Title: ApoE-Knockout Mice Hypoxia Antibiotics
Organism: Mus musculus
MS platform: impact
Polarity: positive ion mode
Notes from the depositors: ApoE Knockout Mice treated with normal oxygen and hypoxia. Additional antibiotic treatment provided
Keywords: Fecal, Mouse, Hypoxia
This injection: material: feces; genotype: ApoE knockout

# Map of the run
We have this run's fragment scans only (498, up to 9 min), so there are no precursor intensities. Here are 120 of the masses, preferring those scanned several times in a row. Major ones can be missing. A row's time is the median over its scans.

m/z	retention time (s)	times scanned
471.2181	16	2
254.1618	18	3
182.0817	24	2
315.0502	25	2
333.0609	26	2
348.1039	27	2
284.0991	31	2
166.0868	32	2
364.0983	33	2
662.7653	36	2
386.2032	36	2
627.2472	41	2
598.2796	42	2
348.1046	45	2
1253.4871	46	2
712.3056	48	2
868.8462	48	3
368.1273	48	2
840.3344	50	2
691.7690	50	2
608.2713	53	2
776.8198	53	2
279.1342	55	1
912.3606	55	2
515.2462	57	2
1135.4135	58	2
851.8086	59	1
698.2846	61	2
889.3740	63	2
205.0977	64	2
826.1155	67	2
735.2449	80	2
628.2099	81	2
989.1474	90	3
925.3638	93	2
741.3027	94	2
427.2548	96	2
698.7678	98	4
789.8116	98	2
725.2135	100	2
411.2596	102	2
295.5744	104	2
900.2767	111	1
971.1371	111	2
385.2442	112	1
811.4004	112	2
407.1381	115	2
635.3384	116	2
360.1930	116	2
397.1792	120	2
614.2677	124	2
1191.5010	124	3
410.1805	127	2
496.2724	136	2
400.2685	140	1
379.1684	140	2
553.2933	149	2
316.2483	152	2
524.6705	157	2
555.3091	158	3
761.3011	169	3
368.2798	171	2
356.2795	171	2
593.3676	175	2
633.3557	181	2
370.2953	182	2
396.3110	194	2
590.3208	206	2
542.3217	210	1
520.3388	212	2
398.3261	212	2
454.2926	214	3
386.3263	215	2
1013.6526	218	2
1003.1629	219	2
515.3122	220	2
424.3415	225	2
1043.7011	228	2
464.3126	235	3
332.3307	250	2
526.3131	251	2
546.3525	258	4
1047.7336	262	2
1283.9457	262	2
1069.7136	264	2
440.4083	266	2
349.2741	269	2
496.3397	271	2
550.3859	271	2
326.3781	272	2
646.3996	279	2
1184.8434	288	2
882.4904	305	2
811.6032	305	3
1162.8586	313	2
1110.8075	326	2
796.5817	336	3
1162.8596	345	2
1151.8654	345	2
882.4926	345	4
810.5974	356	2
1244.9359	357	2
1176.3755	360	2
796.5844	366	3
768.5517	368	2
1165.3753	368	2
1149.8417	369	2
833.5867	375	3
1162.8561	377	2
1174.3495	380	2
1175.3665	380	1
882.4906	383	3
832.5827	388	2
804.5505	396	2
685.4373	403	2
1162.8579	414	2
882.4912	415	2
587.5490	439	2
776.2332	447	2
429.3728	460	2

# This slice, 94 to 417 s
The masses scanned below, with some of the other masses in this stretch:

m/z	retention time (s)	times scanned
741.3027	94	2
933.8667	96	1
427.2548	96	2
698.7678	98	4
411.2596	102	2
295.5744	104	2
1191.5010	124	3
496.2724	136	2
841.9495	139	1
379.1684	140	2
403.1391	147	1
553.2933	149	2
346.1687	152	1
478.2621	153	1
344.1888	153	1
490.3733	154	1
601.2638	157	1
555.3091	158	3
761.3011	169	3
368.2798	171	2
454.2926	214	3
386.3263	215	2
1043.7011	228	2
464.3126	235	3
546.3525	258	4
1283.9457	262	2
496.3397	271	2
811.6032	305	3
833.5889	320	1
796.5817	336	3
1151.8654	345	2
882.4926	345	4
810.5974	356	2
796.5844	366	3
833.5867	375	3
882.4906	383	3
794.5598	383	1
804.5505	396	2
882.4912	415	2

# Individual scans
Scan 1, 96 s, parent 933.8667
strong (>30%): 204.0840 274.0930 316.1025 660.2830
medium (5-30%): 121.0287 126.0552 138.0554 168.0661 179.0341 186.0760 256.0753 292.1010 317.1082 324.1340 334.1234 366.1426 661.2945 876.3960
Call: Small ions: 168.0661 C8H10NO3+, 138.0554 C7H8NO2+. Formula: undetermined. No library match.

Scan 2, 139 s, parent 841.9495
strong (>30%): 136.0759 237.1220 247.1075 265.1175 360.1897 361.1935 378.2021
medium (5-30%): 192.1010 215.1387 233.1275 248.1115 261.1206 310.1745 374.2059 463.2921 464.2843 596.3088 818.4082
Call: Formula: undetermined. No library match.

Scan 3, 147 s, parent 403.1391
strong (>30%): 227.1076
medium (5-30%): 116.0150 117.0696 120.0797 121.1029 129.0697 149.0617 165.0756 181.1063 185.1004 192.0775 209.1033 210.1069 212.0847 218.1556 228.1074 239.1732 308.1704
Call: Precursor loses C6H8O6 to 227.1076. Small ions: 129.0697 C10H9+, 117.0696 C9H9+. Formula: undetermined. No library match.

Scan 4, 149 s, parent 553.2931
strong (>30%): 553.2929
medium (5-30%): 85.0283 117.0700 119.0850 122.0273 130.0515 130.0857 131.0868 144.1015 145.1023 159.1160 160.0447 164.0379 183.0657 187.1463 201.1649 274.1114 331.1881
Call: Small ions: 119.0850 C9H11+, 117.0700 C9H9+, 85.0283 C4H5O2+. Formula: undetermined. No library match.

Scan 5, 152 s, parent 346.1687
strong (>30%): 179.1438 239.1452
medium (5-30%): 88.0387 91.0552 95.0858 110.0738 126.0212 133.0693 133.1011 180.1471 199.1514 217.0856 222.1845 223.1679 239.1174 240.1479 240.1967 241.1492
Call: Ion C16H28NO5S+, likely [M+H]+ of C16H27NO5S; structure open. A better scan would help confirm this.
Peak assignments: m/z 88.0387 C3H6NO2+; m/z 91.0552 C7H7+; m/z 95.0858 C7H11+; m/z 126.0212 C2H8NO3S+; m/z 133.0693 C6H13OS+; m/z 133.1011 C10H13+; m/z 179.1438 C12H19O+; m/z 199.1514 C12H23S+; m/z 217.0856 C13H13O3+; m/z 222.1845 C14H24NO+; m/z 239.1452 C14H23OS+; m/z 240.1967 C14H26NO2+

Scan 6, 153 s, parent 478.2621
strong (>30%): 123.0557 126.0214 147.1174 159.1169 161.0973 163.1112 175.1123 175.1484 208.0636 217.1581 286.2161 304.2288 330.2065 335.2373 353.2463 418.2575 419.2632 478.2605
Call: Ion C26H40NO5S+, likely [M+H]+ of C26H39NO5S; structure open. Likely class: Steroids and steroid derivatives.
Peak assignments: m/z 126.0214 C2H8NO3S+; m/z 147.1174 C11H15+; m/z 159.1169 C12H15+; m/z 163.1112 C11H15O+; m/z 175.1123 C12H15O+; m/z 175.1484 C13H19+; m/z 208.0636 C7H14NO4S+; m/z 217.1581 C15H21O+; m/z 286.2161 C19H28NO+; m/z 330.2065 C20H28NO3+; m/z 335.2373 C24H31O+; m/z 353.2463 C24H33O2+; m/z 418.2575 C24H36NO5+ (C2H4S lost); m/z 419.2632 C25H39O3S+ (CHNO2 lost); m/z 478.2605 precursor
Candidates, with the chance of each: CC(CCC(=O)NCCS(=O)(=O)O)C1CCC2C3C=CC4=CC(=O)CCC4(C)C3CCC12C as [M+H]+ (in silico), p=0.18; CC(CCC(=O)NCCS(=O)(=O)O)C1CCC2C3C(O)CC4=CC(=O)CCC4(C)C3CCC12C as [M+H-H2O]+, p=0.04; none of these, p=0.78

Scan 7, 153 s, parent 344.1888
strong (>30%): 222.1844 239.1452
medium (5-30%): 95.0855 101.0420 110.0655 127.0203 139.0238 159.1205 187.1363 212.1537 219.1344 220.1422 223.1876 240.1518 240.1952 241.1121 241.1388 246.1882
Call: Best ion formula, uncertain: C17H30NO4S+. A better scan would help confirm this.
Peak assignments: m/z 95.0855 C7H11+; m/z 101.0420 C5H9S+; m/z 127.0203 C6H7OS+; m/z 159.1205 C9H19S+; m/z 222.1844 C14H24NO+; m/z 239.1452 C14H23OS+; m/z 240.1518 C17H20O+•; m/z 240.1952 C14H26NO2+; m/z 241.1121 C12H19NO2S+•; m/z 246.1882 C13H28NOS+ (C4H2O3 lost)

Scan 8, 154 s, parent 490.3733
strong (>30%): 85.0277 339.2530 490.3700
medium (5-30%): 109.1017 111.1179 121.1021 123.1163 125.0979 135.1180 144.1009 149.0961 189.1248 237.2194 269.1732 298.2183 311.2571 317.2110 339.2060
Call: Small ions: 123.1163 C9H15+, 121.1021 C9H13+, 109.1017 C8H13+, 85.0277 C4H5O2+. Formula: undetermined. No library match.

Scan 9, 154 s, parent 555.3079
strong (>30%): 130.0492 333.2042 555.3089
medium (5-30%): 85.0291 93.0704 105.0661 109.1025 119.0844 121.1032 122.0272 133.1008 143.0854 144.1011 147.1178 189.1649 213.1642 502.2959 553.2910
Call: Best ion formula, uncertain: C28H47N2O7S+. A better scan would help confirm this.
Peak assignments: m/z 85.0291 C4H5O2+; m/z 93.0704 C7H9+; m/z 105.0661 C3H9N2O2+; m/z 122.0272 C3H8NO2S+; m/z 130.0492 C5H8NO3+; m/z 133.1008 C10H13+; m/z 143.0854 C11H11+; m/z 144.1011 C7H14NO2+; m/z 147.1178 C11H15+; m/z 189.1649 C14H21+; m/z 213.1642 C16H21+; m/z 502.2959 C26H46O7S+•; m/z 555.3089 precursor

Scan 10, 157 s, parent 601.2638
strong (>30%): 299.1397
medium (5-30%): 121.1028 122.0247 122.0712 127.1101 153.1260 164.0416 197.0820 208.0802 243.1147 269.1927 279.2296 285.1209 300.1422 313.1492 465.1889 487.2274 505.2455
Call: Formula: undetermined. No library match.

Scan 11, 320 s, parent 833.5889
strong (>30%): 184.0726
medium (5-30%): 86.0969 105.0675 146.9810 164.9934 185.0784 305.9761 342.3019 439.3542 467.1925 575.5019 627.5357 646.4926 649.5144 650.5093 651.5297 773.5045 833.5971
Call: Small ions: 86.0969 C5H12N+. Formula: undetermined. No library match.

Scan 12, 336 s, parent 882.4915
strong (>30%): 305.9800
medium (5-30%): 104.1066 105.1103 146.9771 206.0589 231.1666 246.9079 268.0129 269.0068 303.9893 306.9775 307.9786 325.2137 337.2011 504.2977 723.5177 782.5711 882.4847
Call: Small ions: 104.1066 C5H14NO+. Formula: undetermined. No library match.

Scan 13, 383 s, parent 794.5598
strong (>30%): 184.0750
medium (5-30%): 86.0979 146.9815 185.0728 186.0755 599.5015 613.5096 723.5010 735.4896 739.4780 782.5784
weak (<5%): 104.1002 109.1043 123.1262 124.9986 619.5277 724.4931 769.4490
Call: Best ion formula, uncertain: C45H79NO8P+. What was isolated is the M+2 isotope of that ion.

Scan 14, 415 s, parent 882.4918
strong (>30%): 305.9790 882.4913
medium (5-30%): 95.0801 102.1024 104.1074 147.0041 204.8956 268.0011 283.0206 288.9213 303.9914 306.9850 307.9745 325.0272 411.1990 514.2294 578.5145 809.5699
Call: Small ions: 104.1074 C5H14NO+, 102.1024 C4H12N3+. Formula: undetermined. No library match.

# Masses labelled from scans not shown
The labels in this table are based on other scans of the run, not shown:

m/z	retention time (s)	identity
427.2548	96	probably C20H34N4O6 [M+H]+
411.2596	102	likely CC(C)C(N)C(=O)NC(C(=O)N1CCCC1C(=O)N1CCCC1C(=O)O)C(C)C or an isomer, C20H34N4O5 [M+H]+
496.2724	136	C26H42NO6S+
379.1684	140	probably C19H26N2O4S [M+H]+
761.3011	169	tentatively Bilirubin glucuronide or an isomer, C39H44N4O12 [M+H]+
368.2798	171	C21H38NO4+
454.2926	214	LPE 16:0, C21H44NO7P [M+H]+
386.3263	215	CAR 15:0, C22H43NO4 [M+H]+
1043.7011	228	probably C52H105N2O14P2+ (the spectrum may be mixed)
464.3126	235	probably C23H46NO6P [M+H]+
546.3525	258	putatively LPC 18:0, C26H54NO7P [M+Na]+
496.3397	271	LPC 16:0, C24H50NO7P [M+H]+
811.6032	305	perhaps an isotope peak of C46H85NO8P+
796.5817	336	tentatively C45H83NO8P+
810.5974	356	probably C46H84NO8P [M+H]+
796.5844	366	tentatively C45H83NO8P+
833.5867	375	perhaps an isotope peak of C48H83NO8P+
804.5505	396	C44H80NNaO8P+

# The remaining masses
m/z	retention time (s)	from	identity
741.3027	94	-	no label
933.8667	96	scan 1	no label
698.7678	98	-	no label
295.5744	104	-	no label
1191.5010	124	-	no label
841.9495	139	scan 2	no label
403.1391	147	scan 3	no label
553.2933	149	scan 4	no label
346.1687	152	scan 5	probably C16H27NO5S [M+H]+
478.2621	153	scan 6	probably C26H39NO5S [M+H]+
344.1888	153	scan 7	tentatively C17H30NO4S+
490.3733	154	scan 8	no label
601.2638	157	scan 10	no label
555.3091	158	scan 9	tentatively C28H47N2O7S+
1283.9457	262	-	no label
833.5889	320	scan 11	no label
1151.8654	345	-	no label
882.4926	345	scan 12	no label
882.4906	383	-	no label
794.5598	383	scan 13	perhaps an isotope peak of C45H79NO8P+
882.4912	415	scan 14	no label